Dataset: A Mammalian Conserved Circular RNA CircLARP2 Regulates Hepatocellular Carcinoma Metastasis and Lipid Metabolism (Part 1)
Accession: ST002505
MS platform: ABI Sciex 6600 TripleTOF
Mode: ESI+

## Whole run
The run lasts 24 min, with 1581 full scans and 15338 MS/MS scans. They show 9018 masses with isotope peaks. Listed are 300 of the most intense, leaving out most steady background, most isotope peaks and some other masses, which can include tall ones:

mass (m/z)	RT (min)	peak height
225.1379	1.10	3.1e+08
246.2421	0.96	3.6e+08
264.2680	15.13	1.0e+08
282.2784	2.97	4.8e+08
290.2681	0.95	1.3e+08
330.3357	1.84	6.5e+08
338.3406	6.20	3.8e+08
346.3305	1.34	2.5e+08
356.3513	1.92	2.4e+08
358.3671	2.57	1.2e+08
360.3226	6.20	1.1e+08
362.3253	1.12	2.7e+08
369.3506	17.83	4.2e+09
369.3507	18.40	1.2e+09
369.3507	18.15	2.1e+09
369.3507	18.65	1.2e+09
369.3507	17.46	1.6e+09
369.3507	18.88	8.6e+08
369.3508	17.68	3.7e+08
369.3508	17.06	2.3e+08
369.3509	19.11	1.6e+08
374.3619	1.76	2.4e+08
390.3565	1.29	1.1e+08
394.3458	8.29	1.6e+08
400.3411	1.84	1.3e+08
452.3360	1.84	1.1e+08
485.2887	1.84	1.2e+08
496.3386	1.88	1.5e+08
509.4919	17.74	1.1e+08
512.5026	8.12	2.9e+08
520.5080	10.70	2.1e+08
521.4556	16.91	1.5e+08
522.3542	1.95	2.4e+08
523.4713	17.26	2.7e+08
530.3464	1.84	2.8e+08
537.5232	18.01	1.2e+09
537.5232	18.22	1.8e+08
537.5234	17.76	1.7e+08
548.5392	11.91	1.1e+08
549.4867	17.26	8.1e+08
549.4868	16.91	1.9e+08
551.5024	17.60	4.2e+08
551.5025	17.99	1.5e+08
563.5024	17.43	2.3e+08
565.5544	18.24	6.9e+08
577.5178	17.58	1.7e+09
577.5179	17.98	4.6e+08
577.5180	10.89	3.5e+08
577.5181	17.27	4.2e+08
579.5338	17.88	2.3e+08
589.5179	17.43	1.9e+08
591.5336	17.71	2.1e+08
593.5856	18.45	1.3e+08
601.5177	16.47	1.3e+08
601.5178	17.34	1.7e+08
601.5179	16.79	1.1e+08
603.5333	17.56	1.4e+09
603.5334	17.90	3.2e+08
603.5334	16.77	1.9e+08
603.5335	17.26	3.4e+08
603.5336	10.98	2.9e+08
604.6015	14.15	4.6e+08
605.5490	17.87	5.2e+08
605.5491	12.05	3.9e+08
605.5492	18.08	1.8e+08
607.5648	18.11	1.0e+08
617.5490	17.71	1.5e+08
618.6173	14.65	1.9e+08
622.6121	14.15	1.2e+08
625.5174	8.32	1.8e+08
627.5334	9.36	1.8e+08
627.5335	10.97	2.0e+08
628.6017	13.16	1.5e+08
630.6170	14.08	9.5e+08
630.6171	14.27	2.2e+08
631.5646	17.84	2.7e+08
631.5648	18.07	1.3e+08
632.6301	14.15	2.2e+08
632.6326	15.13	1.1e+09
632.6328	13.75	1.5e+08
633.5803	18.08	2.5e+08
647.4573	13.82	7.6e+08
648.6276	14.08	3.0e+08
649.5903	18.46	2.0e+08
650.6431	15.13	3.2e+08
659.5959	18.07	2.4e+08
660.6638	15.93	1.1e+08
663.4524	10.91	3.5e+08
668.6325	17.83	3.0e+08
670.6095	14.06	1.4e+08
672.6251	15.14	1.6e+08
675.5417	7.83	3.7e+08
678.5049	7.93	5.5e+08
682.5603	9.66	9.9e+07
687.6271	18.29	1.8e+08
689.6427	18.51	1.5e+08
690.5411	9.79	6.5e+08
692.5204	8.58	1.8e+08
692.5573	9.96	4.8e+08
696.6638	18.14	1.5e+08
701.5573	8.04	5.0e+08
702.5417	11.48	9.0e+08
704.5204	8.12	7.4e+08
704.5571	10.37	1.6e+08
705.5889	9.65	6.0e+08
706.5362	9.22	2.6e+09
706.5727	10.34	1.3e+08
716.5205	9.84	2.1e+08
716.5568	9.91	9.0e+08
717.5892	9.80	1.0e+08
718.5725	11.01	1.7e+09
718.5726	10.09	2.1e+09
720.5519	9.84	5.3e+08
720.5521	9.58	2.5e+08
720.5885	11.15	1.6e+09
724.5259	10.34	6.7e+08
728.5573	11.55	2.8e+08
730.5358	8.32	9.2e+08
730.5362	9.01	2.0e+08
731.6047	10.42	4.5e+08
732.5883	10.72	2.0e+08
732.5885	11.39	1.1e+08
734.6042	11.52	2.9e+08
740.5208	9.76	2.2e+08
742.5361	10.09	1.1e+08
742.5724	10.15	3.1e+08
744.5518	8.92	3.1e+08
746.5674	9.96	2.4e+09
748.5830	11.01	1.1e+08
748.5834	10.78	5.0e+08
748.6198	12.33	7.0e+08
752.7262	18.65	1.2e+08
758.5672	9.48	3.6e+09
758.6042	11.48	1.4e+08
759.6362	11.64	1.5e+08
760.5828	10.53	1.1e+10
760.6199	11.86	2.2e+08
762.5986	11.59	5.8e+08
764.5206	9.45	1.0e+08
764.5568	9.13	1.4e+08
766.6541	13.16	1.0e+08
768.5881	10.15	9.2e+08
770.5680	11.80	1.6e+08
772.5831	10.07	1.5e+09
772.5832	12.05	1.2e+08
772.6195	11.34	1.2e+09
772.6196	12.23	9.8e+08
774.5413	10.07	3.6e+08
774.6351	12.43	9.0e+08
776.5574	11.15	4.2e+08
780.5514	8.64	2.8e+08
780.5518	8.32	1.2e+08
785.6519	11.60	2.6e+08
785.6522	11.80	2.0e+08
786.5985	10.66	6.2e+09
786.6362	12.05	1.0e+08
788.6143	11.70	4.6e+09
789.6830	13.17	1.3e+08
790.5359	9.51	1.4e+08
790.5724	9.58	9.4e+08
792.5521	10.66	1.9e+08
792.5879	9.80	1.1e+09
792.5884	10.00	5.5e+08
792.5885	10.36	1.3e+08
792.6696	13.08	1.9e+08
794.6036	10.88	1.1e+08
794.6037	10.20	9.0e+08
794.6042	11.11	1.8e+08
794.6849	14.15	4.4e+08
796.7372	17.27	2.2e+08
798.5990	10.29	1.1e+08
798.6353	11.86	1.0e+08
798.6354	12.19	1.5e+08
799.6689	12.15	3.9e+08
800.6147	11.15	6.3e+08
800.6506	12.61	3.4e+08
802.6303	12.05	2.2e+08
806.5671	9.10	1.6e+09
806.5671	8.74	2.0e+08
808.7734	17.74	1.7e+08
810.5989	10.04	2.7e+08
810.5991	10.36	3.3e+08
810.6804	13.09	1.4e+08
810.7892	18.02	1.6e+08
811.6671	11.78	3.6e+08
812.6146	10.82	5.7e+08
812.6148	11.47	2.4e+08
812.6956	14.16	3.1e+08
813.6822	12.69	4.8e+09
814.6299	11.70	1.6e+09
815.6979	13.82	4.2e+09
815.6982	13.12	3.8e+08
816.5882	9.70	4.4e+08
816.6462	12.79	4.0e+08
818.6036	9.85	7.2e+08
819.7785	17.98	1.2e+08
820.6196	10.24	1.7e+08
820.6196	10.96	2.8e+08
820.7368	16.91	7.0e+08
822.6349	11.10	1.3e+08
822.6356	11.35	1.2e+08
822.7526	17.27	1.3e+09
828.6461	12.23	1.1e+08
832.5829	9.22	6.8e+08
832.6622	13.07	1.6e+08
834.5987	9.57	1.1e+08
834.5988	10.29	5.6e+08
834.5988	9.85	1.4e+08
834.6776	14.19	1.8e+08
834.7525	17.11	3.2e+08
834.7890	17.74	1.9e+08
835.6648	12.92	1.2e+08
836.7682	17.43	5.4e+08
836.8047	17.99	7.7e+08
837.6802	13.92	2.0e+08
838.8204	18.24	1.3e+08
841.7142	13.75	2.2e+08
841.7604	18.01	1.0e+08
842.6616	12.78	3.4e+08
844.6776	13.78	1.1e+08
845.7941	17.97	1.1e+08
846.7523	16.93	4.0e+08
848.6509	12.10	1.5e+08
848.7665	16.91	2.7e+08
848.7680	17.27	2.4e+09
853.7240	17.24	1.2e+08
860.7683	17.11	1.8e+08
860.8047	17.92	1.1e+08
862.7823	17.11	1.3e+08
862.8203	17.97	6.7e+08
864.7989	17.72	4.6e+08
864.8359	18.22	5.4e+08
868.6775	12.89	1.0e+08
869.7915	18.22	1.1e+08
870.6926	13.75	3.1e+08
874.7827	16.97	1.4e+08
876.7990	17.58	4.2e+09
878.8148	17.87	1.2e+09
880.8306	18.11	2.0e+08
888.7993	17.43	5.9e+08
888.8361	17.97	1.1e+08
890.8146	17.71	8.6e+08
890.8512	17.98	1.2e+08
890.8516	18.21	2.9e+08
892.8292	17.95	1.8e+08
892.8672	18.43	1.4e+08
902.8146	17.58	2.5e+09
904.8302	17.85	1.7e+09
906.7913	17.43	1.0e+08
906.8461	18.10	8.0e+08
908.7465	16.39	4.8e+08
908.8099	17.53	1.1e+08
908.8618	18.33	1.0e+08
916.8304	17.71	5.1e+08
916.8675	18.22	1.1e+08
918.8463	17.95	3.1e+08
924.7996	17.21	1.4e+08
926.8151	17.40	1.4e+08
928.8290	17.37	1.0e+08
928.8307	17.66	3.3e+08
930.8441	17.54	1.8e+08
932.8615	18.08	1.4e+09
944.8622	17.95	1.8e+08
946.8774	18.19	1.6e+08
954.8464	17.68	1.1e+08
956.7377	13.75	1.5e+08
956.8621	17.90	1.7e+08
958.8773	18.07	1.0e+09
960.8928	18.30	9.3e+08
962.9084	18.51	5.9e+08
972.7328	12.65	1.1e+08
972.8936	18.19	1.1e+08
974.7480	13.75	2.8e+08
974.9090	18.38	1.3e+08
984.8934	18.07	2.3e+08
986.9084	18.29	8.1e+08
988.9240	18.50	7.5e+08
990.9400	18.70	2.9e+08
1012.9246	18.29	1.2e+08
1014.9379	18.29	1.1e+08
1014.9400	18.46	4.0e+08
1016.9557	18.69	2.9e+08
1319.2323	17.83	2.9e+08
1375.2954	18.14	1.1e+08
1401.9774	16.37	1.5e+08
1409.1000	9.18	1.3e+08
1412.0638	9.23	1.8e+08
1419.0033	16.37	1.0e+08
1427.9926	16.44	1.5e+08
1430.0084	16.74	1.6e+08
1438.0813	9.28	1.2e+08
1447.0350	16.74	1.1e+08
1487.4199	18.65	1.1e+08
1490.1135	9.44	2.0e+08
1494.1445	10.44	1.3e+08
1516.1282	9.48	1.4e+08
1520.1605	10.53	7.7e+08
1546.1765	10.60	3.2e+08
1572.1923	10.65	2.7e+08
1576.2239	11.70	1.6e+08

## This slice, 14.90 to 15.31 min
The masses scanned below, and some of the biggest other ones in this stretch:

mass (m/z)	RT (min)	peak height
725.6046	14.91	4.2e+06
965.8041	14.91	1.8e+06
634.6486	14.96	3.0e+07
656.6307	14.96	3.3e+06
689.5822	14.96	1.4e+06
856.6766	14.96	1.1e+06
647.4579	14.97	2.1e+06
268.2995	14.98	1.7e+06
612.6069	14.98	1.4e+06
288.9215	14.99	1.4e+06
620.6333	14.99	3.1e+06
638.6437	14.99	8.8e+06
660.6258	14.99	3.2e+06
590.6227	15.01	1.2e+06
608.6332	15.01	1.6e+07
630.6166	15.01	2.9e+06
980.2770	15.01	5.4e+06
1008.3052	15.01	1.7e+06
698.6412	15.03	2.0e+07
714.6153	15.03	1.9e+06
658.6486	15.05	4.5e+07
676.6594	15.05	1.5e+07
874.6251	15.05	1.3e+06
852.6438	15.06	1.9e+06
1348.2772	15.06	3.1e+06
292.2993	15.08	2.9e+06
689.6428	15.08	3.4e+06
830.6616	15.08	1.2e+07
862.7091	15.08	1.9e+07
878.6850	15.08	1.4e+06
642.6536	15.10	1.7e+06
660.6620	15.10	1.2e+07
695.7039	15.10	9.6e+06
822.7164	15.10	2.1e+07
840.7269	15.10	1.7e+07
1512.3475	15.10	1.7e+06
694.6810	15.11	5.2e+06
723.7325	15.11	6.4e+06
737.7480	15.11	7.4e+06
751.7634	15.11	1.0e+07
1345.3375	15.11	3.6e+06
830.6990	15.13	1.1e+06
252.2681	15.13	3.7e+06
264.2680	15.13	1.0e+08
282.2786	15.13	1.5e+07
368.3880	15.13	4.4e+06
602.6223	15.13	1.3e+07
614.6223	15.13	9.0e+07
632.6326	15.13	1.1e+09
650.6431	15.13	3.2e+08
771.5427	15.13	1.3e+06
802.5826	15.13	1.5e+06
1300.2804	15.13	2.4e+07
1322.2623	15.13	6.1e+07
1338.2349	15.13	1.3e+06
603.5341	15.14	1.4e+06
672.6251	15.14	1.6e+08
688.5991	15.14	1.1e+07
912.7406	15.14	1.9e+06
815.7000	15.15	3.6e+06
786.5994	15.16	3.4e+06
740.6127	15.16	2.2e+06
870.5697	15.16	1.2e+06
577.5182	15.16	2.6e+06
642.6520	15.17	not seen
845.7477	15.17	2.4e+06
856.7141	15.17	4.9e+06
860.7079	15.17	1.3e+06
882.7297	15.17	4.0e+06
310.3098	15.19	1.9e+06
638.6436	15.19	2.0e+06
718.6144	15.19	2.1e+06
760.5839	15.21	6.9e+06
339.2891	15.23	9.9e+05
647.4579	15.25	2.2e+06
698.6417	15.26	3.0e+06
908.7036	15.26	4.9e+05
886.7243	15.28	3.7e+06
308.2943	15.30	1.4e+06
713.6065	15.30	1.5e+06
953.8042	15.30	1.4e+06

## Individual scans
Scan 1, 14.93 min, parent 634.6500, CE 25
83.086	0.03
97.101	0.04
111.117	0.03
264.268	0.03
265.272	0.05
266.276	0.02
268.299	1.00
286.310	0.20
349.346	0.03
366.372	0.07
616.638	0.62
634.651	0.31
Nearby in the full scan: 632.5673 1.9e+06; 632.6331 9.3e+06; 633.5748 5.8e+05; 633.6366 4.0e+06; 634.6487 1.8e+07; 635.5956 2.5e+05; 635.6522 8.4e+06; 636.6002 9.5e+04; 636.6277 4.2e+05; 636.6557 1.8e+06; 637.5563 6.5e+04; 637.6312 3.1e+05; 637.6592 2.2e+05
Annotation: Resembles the [M+H]+ spectrum of Cer 42:1;O2 (m/z 650.6446); the precursor differs by -O. That gives C42H83NO2 ([M+H]+). Most simply one oxygen fewer (a deoxy form), position undetermined. Treat the relationship as a lead only.
Peak assignments:
- 97.101: C7H13+
- 111.117: C8H15+
- 268.299: C18H38N+
- 286.310: C18H40NO+
- 349.346: C24H45O+
- 366.372: C24H48NO+
- 616.638: C42H82NO+
- 634.651: C42H84NO2+ precursor

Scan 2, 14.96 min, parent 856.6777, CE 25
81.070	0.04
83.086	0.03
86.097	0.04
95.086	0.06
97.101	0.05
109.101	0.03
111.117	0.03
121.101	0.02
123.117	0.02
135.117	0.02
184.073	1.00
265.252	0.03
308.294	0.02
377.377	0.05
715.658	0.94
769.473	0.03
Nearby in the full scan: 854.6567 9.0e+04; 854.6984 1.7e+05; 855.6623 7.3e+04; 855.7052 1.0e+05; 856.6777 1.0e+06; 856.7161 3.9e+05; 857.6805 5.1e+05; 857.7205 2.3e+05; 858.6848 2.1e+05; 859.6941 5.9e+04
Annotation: Composition C49H95NO8P+; not identified further. Class: Glycerophospholipids.
Peak assignments:
- 86.097: C5H12N+
- 95.086: C7H11+
- 97.101: C7H13+
- 184.073: C5H15NO4P+
- 715.658: C47H87O4+

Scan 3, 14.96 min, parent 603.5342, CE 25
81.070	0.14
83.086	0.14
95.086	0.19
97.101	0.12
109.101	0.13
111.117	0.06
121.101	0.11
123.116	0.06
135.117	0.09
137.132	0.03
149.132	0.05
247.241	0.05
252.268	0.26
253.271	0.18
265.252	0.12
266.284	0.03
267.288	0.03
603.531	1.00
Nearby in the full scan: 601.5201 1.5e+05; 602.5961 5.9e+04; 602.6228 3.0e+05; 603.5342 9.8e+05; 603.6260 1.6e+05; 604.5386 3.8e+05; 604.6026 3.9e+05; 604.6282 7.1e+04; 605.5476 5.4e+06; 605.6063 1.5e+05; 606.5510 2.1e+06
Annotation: Low-mass fragments fit 149.132 C11H17+, 135.117 C10H15+, 123.116 C9H15+, 121.101 C9H13+, 111.117 C8H15+, 109.101 C8H13+, 97.101 C7H13+, 95.086 C7H11+, 83.086 C6H11+, 81.070 C6H9+.

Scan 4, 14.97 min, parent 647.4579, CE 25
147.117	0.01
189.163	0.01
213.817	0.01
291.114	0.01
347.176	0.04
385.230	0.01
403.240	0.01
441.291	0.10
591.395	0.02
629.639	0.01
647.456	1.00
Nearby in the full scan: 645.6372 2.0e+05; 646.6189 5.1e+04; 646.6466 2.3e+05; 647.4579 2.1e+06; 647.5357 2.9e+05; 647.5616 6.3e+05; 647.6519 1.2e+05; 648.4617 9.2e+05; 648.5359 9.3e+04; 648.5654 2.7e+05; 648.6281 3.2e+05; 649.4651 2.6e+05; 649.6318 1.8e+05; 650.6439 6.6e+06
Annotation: Tentatively Irgafos 168, CC(C)(C)c1ccc(OP(Oc2ccc(C(C)(C)C)cc2C(C)(C)C)Oc2ccc(C(C)(C)C)cc2C(C)(C)C)c(C(C)(C)C)c1 or a related isomer (C42H63O3P, [M+H]+).
Structure candidates for C42H63O3P [M+H]+, most likely first:
- Irgafos 168, CC(C)(C)c1ccc(OP(Oc2ccc(C(C)(C)C)cc2C(C)(C)C)Oc2ccc(C(C)(C)C)cc2C(C)(C)C)c(C(C)(C)C)c1: 31%
- tris(3,5-ditert-butylphenyl) phosphite, CC(C)(C)c1cc(OP(Oc2cc(C(C)(C)C)cc(C(C)(C)C)c2)Oc2cc(C(C)(C)C)cc(C(C)(C)C)c2)cc(C(C)(C)C)c1: 7%
- something else: 62%
Peak assignments:
- 147.117: C11H15+
- 189.163: C14H21+
- 291.114: C16H20O3P+
- 347.176: C20H28O3P+
- 403.240: C24H36O3P+
- 591.395: C38H56O3P+
- 647.456: C42H64O3P+ precursor

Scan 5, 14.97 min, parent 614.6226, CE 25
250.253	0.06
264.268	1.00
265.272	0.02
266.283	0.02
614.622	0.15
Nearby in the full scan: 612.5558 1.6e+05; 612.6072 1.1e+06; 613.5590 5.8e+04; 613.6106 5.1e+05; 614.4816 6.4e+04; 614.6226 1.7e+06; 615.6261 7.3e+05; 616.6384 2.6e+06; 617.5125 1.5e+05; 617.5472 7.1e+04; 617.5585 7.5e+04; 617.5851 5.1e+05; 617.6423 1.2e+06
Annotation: Tentative composition C42H80NO+.
Peak assignments:
- 250.253: C17H32N+
- 264.268: C18H34N+
- 614.622: C42H80NO+ precursor

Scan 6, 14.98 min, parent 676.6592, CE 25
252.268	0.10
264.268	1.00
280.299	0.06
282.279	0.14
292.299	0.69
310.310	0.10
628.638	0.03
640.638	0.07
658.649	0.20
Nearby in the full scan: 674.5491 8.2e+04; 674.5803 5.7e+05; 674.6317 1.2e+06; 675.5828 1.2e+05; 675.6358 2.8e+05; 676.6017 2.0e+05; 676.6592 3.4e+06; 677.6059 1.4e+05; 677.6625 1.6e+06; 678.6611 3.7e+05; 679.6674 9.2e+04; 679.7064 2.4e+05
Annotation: Lipid: Cer 44:2;O2 (C44H85NO3, [M+H]+). Sum composition; the individual chains are not resolved.
Peak assignments:
- 252.268: C17H34N+
- 264.268: C18H34N+
- 280.299: C19H38N+
- 282.279: C18H36NO+
- 292.299: C20H38N+
- 640.638: C44H82NO+
- 658.649: C44H84NO2+

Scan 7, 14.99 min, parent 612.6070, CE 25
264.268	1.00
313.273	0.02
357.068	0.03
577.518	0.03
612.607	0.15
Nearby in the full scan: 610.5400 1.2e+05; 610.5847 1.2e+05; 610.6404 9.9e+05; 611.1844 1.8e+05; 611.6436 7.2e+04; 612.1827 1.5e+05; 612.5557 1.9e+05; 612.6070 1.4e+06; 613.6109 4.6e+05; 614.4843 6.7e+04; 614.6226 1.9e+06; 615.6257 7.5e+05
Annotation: Tentative composition C42H78NO+. Another ion of the same compound would help confirm this.
Peak assignments:
- 264.268: C18H34N+
- 612.607: C42H78NO+ precursor

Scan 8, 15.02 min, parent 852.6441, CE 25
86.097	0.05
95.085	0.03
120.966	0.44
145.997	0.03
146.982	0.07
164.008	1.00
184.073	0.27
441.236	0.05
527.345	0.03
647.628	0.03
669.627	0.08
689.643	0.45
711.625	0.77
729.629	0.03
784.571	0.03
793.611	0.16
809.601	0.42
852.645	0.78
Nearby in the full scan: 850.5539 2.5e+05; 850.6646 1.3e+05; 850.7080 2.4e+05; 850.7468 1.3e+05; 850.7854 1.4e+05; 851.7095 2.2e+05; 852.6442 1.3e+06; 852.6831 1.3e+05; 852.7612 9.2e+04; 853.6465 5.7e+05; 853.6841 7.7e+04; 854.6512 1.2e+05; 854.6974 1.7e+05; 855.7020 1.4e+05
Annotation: Composition C47H92NNaO8P+; not identified further. Class: Glycerophospholipids.
Peak assignments:
- 86.097: C5H12N+
- 146.982: C2H5NaO4P+
- 164.008: C2H8NNaO4P+
- 711.625: C45H84NaO4+
- 809.601: C45H87NaO8P+
- 852.645: C47H92NNaO8P+ precursor

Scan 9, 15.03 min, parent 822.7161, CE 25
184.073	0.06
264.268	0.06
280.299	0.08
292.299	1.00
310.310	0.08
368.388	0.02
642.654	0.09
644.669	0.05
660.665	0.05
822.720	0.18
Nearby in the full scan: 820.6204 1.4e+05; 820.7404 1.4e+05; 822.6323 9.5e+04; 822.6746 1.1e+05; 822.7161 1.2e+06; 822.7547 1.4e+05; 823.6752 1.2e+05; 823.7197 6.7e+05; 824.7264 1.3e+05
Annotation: Composition C50H96NO7+; not identified further. This scan alone may not settle the call.

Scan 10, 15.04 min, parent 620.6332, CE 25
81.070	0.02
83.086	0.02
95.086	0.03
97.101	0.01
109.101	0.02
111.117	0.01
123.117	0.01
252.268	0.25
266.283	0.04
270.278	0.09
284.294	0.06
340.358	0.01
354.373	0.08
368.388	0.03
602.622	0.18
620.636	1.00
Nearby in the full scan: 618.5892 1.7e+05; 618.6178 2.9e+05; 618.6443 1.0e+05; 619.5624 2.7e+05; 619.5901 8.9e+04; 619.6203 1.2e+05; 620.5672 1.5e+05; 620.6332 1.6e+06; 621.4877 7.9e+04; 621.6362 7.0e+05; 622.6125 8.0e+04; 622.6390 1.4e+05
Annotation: Likely formula C41H83NO3 ([M+H-H2O]+, ion C41H82NO2+).
Peak assignments:
- 81.070: C6H9+
- 83.086: C6H11+
- 95.086: C7H11+
- 97.101: C7H13+
- 109.101: C8H13+
- 252.268: C17H34N+
- 270.278: C17H36NO+
- 354.373: C23H48NO+
- 602.622: C41H80NO+
- 620.636: C41H82NO2+ precursor

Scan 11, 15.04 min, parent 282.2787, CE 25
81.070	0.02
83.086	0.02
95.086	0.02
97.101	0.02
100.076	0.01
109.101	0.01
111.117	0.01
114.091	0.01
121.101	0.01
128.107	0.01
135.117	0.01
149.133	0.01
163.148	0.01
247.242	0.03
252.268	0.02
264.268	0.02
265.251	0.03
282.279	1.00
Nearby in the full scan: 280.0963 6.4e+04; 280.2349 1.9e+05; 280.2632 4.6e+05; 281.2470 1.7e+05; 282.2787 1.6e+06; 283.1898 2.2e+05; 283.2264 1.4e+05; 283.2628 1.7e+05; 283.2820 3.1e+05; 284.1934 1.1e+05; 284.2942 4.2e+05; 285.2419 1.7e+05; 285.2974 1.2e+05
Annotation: Composition C18H36NO+; not identified further.
Peak assignments:
- 81.070: C6H9+
- 83.086: C6H11+
- 95.086: C7H11+
- 97.101: C7H13+
- 100.076: C5H10NO+
- 109.101: C8H13+
- 111.117: C8H15+
- 114.091: C6H12NO+
- 121.101: C9H13+
- 128.107: C7H14NO+
- 135.117: C10H15+
- 149.133: C11H17+
- 247.242: C18H31+
- 252.268: C17H34N+
- 282.279: C18H36NO+ precursor

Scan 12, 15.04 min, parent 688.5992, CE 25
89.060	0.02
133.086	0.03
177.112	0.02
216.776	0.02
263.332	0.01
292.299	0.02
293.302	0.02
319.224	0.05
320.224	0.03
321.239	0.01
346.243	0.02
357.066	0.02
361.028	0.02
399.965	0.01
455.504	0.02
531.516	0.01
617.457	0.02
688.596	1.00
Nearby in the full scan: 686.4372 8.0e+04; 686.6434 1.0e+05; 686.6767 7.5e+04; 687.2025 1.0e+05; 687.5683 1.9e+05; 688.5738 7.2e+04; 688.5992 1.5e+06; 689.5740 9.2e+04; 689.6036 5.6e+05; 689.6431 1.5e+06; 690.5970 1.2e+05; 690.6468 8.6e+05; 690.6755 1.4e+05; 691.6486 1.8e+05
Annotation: Low-mass fragments fit 133.086 C6H13O3+, 89.060 C4H9O2+. Often a marker: 133.086 (polyethylene glycol unit), 89.060 (polyethylene glycol unit); isomers are possible.

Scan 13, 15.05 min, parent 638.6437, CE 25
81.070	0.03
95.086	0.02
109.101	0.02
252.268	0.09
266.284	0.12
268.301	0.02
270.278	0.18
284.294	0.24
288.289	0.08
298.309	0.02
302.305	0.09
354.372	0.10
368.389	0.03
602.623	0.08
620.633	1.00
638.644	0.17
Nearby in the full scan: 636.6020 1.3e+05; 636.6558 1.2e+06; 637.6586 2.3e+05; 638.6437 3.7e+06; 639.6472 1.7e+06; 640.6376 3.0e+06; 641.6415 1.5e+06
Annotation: Comes out with scan 10, and together they fit one molecule, C41H83NO3, as [M+H-H2O]+ there and [M+H]+ here. Likely the lipid Cer 41:0;O2 (C41H83NO3, [M+H]+).
Peak assignments:
- 252.268: C17H34N+
- 266.284: C18H36N+
- 284.294: C18H38NO+
- 288.289: C17H38NO2+
- 302.305: C18H40NO2+
- 354.372: C23H48NO+
- 602.623: C41H80NO+
- 620.633: C41H82NO2+
- 638.644: C41H84NO3+ precursor

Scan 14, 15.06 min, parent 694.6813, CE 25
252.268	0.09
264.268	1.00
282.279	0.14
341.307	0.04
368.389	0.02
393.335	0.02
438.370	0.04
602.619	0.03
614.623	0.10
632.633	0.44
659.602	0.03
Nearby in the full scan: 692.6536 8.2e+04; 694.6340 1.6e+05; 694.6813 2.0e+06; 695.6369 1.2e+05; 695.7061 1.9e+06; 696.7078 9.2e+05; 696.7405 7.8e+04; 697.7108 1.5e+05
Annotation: Tentative formulas, best first: C43H88N3O3+, score 0.71. The first would be C43H87N3O3 as [M+H]+. Assuming C43H88N3O3+: fragment formulas: 632.633 C42H82NO2+, 614.623 C42H80NO+, 282.279 C18H36NO+, 264.268 C18H34N+, 252.268 C17H34N+.

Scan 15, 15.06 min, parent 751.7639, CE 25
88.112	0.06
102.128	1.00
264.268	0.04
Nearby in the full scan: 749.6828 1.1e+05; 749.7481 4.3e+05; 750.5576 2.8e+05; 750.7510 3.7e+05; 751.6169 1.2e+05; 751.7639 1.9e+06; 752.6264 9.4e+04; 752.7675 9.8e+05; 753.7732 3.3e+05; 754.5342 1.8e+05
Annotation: Tentative formulas, best first: C48H99N2O3+, score 0.45. Low-mass fragments fit 102.128 C6H16N+, 88.112 C5H14N+.

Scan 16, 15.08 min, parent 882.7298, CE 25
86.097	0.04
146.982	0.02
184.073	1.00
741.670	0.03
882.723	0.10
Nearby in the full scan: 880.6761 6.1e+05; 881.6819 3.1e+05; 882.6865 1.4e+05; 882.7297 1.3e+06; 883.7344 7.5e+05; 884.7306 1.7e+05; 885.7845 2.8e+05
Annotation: Likely formula C52H100NO7P ([M+H]+, ion C52H101NO7P+). Class: Glycerophospholipids.
Peak assignments:
- 86.097: C5H12N+
- 184.073: C5H15NO4P+
- 882.723: C52H101NO7P+ precursor

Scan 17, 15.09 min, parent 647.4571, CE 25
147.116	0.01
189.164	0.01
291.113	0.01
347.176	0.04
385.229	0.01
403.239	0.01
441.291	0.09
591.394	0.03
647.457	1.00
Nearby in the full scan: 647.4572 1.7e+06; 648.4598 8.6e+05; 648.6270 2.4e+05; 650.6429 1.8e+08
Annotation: Tentatively Irgafos 168, CC(C)(C)c1ccc(OP(Oc2ccc(C(C)(C)C)cc2C(C)(C)C)Oc2ccc(C(C)(C)C)cc2C(C)(C)C)c(C(C)(C)C)c1 or a related isomer (C42H63O3P, [M+H]+).
Structure candidates for C42H63O3P [M+H]+, most likely first:
- Irgafos 168, CC(C)(C)c1ccc(OP(Oc2ccc(C(C)(C)C)cc2C(C)(C)C)Oc2ccc(C(C)(C)C)cc2C(C)(C)C)c(C(C)(C)C)c1: 31%
- tris(3,5-ditert-butylphenyl) phosphite, CC(C)(C)c1cc(OP(Oc2cc(C(C)(C)C)cc(C(C)(C)C)c2)Oc2cc(C(C)(C)C)cc(C(C)(C)C)c2)cc(C(C)(C)C)c1: 7%
- something else: 62%
Peak assignments:
- 147.116: C11H15+
- 189.164: C14H21+
- 403.239: C24H36O3P+
- 647.457: C42H64O3P+ precursor

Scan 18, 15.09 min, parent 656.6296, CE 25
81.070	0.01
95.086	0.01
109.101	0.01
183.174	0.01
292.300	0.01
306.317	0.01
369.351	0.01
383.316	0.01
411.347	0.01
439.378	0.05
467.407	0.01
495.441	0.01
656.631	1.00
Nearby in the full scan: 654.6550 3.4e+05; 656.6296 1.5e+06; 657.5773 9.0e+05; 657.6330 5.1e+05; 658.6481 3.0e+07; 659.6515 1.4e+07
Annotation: Appears at about the same time as scan 1, and the two masses fit one molecule, C42H83NO2, as [M+H]+ there and [M+Na]+ here. So this ion is probably C42H83NNaO2+.

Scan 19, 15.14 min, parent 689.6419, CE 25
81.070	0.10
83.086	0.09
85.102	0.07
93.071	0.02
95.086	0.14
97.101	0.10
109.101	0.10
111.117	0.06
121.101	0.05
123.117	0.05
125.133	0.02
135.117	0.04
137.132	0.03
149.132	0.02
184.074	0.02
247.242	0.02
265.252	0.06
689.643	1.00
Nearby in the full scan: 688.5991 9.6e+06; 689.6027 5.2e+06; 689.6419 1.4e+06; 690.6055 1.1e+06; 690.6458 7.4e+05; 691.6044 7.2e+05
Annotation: Comes out with scan 8, whose fragments include this mass, so it may be a piece broken off in the ion source. From this scan alone: Likely formula C45H86O5 ([M+H-H2O]+, ion C45H85O4+). The spectrum may be mixed.
Peak assignments:
- 81.070: C6H9+
- 83.086: C6H11+
- 85.102: C6H13+
- 93.071: C7H9+
- 95.086: C7H11+
- 97.101: C7H13+
- 109.101: C8H13+
- 111.117: C8H15+
- 121.101: C9H13+
- 123.117: C9H15+
- 125.133: C9H17+
- 135.117: C10H15+
- 137.132: C10H17+
- 247.242: C18H31+
- 265.252: C18H33O+
- 689.643: C45H85O4+ precursor

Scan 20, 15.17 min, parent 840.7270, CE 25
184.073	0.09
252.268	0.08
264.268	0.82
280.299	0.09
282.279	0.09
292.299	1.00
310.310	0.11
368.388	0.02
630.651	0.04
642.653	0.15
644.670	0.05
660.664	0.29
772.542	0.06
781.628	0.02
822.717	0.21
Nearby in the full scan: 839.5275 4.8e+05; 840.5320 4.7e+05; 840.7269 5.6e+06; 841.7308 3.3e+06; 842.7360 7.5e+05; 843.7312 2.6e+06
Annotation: Fragments are those of a hexosylceramide. Mass fits HexCer 44:1;O2, C50H97NO8, as [M+H]+.
Peak assignments:
- 252.268: C17H34N+
- 264.268: C18H34N+
- 280.299: C19H38N+
- 282.279: C18H36NO+
- 292.299: C20H38N+
- 310.310: C20H40NO+
- 642.653: C44H84NO+
- 644.670: C44H86NO+
- 660.664: C44H86NO2+
- 822.717: C50H96NO7+

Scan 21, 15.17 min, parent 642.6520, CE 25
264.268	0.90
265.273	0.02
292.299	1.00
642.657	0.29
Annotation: Tentative composition C44H84NO+. Another ion of the same compound would help confirm this.
Peak assignments:
- 264.268: C18H34N+
- 292.299: C20H38N+
- 642.657: C44H84NO+ precursor

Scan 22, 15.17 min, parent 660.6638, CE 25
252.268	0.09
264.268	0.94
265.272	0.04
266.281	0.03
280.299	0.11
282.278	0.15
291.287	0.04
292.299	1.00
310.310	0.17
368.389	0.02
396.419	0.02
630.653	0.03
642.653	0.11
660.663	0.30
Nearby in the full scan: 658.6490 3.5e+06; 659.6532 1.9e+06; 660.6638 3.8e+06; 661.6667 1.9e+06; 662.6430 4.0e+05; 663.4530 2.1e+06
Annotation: Elutes with scan 20, whose fragments include this mass, so it may be a piece broken off in the ion source. Going by this scan only: Composition C44H86NO2+; not identified further.

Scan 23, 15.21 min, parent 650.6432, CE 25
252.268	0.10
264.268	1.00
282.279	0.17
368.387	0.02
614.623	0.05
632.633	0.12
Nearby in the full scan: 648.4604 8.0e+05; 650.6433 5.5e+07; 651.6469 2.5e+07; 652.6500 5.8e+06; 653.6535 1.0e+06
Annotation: ceramide; Cer 18:1;O2/24:0; C42H83NO3; [M+H]+. Double-bond positions are not determined.
Peak assignments:
- 252.268: C17H34N+
- 264.268: C18H34N+
- 282.279: C18H36NO+
- 614.623: C42H80NO+
- 632.633: C42H82NO2+

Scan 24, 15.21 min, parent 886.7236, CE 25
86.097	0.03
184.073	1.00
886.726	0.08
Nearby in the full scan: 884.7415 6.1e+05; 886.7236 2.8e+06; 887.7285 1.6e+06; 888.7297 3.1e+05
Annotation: Lipid PC 43:1 (C51H100NO8P, [M+H]+); chains and positions are not fixed.
Peak assignments:
- 184.073: C5H15NO4P+
- 886.726: C51H101NO8P+ precursor

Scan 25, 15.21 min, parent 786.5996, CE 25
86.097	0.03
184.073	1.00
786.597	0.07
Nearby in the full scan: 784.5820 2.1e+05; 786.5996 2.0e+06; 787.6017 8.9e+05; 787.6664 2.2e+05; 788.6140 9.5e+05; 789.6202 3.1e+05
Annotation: Composition C44H85NO8P+; not identified further. Class: Glycerophospholipids.
Peak assignments:
- 184.073: C5H15NO4P+
- 786.597: C44H85NO8P+ precursor

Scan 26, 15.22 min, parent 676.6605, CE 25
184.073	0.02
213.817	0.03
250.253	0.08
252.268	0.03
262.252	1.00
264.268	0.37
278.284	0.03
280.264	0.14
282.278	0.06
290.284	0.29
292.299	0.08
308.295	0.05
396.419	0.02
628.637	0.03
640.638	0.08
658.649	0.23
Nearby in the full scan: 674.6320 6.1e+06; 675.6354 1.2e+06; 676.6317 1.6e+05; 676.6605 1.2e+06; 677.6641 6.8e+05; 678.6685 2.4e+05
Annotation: Fragments are those of a ceramide. Mass fits Cer 44:2;O2, C44H85NO3, as [M+H]+.
Peak assignments:
- 250.253: C17H32N+
- 262.252: C18H32N+
- 264.268: C18H34N+
- 280.264: C18H34NO+
- 292.299: C20H38N+
- 308.295: C20H38NO+
- 640.638: C44H82NO+
- 658.649: C44H84NO2+

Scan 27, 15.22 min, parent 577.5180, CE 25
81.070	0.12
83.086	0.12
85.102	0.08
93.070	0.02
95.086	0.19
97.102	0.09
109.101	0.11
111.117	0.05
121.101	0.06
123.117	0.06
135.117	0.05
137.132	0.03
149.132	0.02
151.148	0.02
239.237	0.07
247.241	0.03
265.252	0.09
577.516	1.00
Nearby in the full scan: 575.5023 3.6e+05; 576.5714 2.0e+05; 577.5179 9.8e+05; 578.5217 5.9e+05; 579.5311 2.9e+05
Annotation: Composition C37H69O4+; not identified further.
Peak assignments:
- 81.070: C6H9+
- 83.086: C6H11+
- 85.102: C6H13+
- 93.070: C7H9+
- 95.086: C7H11+
- 97.102: C7H13+
- 109.101: C8H13+
- 111.117: C8H15+
- 121.101: C9H13+
- 123.117: C9H15+
- 135.117: C10H15+
- 137.132: C10H17+
- 149.132: C11H17+
- 151.148: C11H19+
- 239.237: C16H31O+
- 577.516: C37H69O4+ precursor

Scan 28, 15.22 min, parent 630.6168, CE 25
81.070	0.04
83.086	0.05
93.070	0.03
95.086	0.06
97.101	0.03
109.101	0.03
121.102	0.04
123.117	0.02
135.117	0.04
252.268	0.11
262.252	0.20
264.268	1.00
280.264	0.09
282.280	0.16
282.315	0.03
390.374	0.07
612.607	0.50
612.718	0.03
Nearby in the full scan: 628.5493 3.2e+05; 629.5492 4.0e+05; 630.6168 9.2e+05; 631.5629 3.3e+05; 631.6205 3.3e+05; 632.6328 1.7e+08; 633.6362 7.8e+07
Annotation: Level 3: Cer 18:1;O2/24:1 | C42H81NO3 | [M+H-H2O]+. Double-bond positions are not determined.
Peak assignments:
- 81.070: C6H9+
- 83.086: C6H11+
- 95.086: C7H11+
- 121.102: C9H13+
- 252.268: C17H34N+
- 262.252: C18H32N+
- 264.268: C18H34N+
- 280.264: C18H34NO+
- 282.280: C18H36NO+
- 390.374: C26H48NO+
- 612.607: C42H78NO+

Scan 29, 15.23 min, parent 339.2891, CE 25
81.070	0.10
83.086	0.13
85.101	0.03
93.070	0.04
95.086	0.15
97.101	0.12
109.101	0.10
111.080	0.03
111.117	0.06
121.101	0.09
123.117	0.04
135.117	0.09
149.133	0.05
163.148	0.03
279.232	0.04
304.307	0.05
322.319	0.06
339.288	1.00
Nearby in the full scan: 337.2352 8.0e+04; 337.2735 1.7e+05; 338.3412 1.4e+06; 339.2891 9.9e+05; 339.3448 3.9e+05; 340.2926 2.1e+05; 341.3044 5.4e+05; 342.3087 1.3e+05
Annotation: Composition C21H39O3+; not identified further. Class: Glycerolipids.
Peak assignments:
- 81.070: C6H9+
- 83.086: C6H11+
- 85.101: C6H13+
- 93.070: C7H9+
- 95.086: C7H11+
- 97.101: C7H13+
- 109.101: C8H13+
- 111.080: C7H11O+
- 111.117: C8H15+
- 121.101: C9H13+
- 123.117: C9H15+
- 135.117: C10H15+
- 149.133: C11H17+
- 163.148: C12H19+
- 279.232: C18H31O2+
- 339.288: C21H39O3+ precursor

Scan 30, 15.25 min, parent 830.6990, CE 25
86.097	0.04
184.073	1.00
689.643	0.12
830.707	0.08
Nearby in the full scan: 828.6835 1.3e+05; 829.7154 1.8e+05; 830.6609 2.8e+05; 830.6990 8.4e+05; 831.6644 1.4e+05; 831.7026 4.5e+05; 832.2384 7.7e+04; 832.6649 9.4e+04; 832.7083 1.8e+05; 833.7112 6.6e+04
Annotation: Level 3: PC O-40:1 | C48H96NO7P | [M+H]+. Sum composition; the individual chains are not resolved.
Peak assignments:
- 184.073: C5H15NO4P+
- 689.643: C45H85O4+
- 830.707: C48H97NO7P+ precursor

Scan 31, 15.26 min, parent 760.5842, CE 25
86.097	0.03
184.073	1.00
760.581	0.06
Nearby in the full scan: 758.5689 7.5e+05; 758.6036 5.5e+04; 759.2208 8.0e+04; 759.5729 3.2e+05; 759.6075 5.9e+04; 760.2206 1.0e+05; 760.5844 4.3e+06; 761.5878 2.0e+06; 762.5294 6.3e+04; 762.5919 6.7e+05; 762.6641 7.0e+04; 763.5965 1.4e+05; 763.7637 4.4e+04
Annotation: Likely formula C42H82NO8P ([M+H]+, ion C42H83NO8P+). Class: Glycerophospholipids.
Peak assignments:
- 184.073: C5H15NO4P+
- 760.581: C42H83NO8P+ precursor

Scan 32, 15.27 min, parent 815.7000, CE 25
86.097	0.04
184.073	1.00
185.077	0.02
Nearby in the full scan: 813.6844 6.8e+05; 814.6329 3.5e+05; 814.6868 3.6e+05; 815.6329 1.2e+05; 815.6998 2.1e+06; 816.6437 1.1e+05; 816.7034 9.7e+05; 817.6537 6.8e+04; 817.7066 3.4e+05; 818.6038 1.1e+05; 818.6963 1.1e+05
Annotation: Lipid SM 42:1;O2 (C47H95N2O6P, [M+H]+); chains and positions are not fixed.
Peak assignments:
- 184.073: C5H15NO4P+

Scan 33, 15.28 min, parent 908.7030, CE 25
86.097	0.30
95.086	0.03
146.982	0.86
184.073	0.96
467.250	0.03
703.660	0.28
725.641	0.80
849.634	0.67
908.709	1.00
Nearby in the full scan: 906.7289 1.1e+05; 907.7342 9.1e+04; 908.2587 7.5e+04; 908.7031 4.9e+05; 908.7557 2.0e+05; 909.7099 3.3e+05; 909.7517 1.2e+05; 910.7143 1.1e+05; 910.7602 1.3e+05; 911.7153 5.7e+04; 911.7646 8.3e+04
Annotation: Elutes with scan 24, and the two masses fit one molecule, C51H100NO8P, as [M+H]+ there and [M+Na]+ here. The ion is then C51H100NNaO8P+.
Peak assignments:
- 86.097: C5H12N+
- 146.982: C2H5NaO4P+
- 725.641: C46H86NaO4+
- 849.634: C48H91NaO8P+
- 908.709: C51H100NNaO8P+ precursor

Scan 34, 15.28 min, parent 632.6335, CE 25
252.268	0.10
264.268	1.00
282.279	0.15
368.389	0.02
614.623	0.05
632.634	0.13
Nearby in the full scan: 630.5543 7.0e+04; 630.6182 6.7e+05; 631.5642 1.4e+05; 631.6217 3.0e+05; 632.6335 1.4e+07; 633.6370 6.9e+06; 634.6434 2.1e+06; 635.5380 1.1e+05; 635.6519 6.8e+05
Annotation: Elutes with scan 23, and together they fit one molecule, C42H83NO3, as [M+H]+ there and [M+H-H2O]+ here. Cer 18:1;O2/24:0, C42H83NO3, [M+H-H2O]+; ceramide by its class-specific fragments. Double-bond positions are not determined.
Peak assignments:
- 252.268: C17H34N+
- 264.268: C18H34N+
- 282.279: C18H36NO+
- 614.623: C42H80NO+
- 632.634: C42H82NO2+ precursor

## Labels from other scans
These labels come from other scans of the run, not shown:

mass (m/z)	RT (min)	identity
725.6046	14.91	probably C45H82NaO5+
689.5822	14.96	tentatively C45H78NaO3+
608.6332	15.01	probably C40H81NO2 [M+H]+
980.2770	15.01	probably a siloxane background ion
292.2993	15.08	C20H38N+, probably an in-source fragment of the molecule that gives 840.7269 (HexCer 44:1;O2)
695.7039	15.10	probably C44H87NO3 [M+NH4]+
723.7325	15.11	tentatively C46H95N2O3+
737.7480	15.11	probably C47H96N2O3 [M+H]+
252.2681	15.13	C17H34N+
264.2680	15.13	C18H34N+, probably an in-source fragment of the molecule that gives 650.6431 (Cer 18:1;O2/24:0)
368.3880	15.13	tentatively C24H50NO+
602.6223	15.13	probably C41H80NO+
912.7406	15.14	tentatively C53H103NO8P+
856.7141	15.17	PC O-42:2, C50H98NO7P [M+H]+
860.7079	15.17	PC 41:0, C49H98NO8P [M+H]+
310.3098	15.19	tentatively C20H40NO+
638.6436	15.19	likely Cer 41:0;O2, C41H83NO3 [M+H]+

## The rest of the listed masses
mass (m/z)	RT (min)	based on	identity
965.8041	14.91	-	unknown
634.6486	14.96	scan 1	probably C42H83NO2 [M+H]+
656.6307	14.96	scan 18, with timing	probably [M+Na]+ of the molecule that gives 634.6486 (C42H83NO2)
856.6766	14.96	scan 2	C49H95NO8P+
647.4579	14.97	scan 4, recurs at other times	tentatively Irgafos 168 or an isomer, C42H63O3P [M+H]+, usually a lab contaminant (perhaps background, or a peak's tail)
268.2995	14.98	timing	probably an in-source fragment of the molecule that gives 634.6486 (C42H83NO2)
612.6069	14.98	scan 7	tentatively C42H78NO+
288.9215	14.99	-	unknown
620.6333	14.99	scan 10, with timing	probably [M+H-H2O]+ of the molecule that gives 638.6437 (likely Cer 41:0;O2)
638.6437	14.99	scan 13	likely Cer 41:0;O2, C41H83NO3 [M+H]+
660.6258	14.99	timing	probably [M+Na]+ of the molecule that gives 638.6437 (likely Cer 41:0;O2)
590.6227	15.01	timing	probably [M+H-H2O]+ of the molecule that gives 608.6332 (C40H81NO2)
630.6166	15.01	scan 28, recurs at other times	Cer 18:1;O2/24:1, C42H81NO3 [M+H-H2O]+ (perhaps background, or a peak's tail)
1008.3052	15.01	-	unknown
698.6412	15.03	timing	probably [M+Na]+ of the molecule that gives 676.6594 (Cer 44:2;O2)
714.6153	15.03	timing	probably [M+K]+ of the molecule that gives 676.6594 (Cer 44:2;O2)
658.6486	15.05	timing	probably [M+H-H2O]+ of the molecule that gives 676.6594 (Cer 44:2;O2)
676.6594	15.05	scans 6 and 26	Cer 44:2;O2, C44H85NO3 [M+H]+
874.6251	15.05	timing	probably [M+2Na-H]+ of the molecule that gives 852.6438 (C47H92NO8P)
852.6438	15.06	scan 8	C47H92NNaO8P+, which with 830.6616, 874.6251 and 689.6428 fits [M+Na]+ of C47H92NO8P
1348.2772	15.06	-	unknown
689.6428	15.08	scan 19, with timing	C45H85O4+, probably an in-source fragment of the molecule that gives 852.6438 (C47H92NO8P)
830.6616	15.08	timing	probably [M+H]+ of the molecule that gives 852.6438 (C47H92NO8P)
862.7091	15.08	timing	probably [M+Na]+ of the molecule that gives 840.7269 (HexCer 44:1;O2)
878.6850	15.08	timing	probably [M+K]+ of the molecule that gives 840.7269 (HexCer 44:1;O2)
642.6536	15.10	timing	probably an in-source fragment of the molecule that gives 840.7269 (HexCer 44:1;O2)
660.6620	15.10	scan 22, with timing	C44H86NO2+, probably an in-source fragment of the molecule that gives 840.7269 (HexCer 44:1;O2)
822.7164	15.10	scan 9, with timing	probably [M+H-H2O]+ of the molecule that gives 840.7269 (HexCer 44:1;O2)
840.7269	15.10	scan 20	HexCer 44:1;O2, C50H97NO8 [M+H]+
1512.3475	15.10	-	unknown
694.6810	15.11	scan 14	unknown
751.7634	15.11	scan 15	unknown
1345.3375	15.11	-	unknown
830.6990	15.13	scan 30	PC O-40:1, C48H96NO7P [M+H]+
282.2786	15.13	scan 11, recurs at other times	C18H36NO+ (perhaps background, or a peak's tail)
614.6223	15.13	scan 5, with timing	probably [M+H-2H2O]+ of the molecule that gives 650.6431 (Cer 18:1;O2/24:0)
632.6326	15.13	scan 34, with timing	probably [M+H-H2O]+ of the molecule that gives 650.6431 (Cer 18:1;O2/24:0)
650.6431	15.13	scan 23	Cer 18:1;O2/24:0, C42H83NO3 [M+H]+
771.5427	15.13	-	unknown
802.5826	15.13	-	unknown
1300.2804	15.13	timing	probably [2M+H]+ of the molecule that gives 650.6431 (Cer 18:1;O2/24:0)
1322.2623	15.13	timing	probably [2M+Na]+ of the molecule that gives 650.6431 (Cer 18:1;O2/24:0)
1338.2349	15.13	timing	probably [2M+K]+ of the molecule that gives 650.6431 (Cer 18:1;O2/24:0)
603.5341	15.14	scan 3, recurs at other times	unknown (perhaps background, or a peak's tail)
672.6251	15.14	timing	probably [M+Na]+ of the molecule that gives 650.6431 (Cer 18:1;O2/24:0)
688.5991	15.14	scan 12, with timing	probably [M+K]+ of the molecule that gives 650.6431 (Cer 18:1;O2/24:0)
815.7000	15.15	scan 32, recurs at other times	SM 42:1;O2, C47H95N2O6P [M+H]+ (perhaps background, or a peak's tail)
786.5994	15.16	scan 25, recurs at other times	C44H85NO8P+ (perhaps background, or a peak's tail)
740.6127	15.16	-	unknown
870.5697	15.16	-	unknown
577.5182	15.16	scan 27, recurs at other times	C37H69O4+ (perhaps background, or a peak's tail)
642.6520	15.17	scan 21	tentatively C44H84NO+ (not in the survey scan, so doubtful)
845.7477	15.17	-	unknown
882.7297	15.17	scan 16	probably C52H100NO7P [M+H]+
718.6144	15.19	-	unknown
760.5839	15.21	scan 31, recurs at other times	probably C42H82NO8P [M+H]+ (perhaps background, or a peak's tail)
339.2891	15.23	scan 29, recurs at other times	C21H39O3+ (perhaps background, or a peak's tail)
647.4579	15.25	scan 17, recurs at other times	tentatively Irgafos 168 or an isomer, C42H63O3P [M+H]+, usually a lab contaminant (perhaps background, or a peak's tail)
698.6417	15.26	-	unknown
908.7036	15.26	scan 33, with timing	probably [M+Na]+ of the molecule that gives 886.7243 (PC 43:1)
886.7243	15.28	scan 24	PC 43:1, C51H100NO8P [M+H]+
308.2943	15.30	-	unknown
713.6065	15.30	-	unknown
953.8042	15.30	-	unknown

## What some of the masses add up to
- At 14.96 min, 3 masses probably come from one molecule, C42H83NO2: 634.6486 [M+H]+, 656.6307 [M+Na]+ and 268.2995 fragment.
- At 14.99 min, 3 masses probably come from one molecule, likely Cer 41:0;O2 (C41H83NO3): 638.6437 [M+H]+, 660.6258 [M+Na]+ and 620.6333 [M+H-H2O]+.
- At 15.01 min, 2 masses probably come from one molecule, C40H81NO2: 608.6332 [M+H]+ and 590.6227 [M+H-H2O]+.
- At 15.05 min, 4 masses probably come from one molecule, Cer 44:2;O2 (C44H85NO3): 676.6594 [M+H]+, 698.6412 [M+Na]+, 714.6153 [M+K]+ and 658.6486 [M+H-H2O]+.
- At 15.06 min, 4 masses probably come from one molecule, C47H92NO8P: 852.6438 [M+Na]+, 830.6616 [M+H]+, 874.6251 [M+2Na-H]+ and 689.6428 fragment.
- At 15.10 min, 7 masses probably come from one molecule, HexCer 44:1;O2 (C50H97NO8): 840.7269 [M+H]+, 862.7091 [M+Na]+, 878.6850 [M+K]+, 822.7164 [M+H-H2O]+, 292.2993 fragment, 642.6536 fragment and 660.6620 fragment.
- At 15.13 min, 9 masses probably come from one molecule, Cer 18:1;O2/24:0 (C42H83NO3): 650.6431 [M+H]+, 672.6251 [M+Na]+, 688.5991 [M+K]+, 632.6326 [M+H-H2O]+, 614.6223 [M+H-2H2O]+, 1300.2804 [2M+H]+, 1322.2623 [2M+Na]+, 1338.2349 [2M+K]+ and 264.2680 fragment.
- At 15.28 min, 2 masses probably come from one molecule, PC 43:1 (C51H100NO8P): 886.7243 [M+H]+ and 908.7036 [M+Na]+.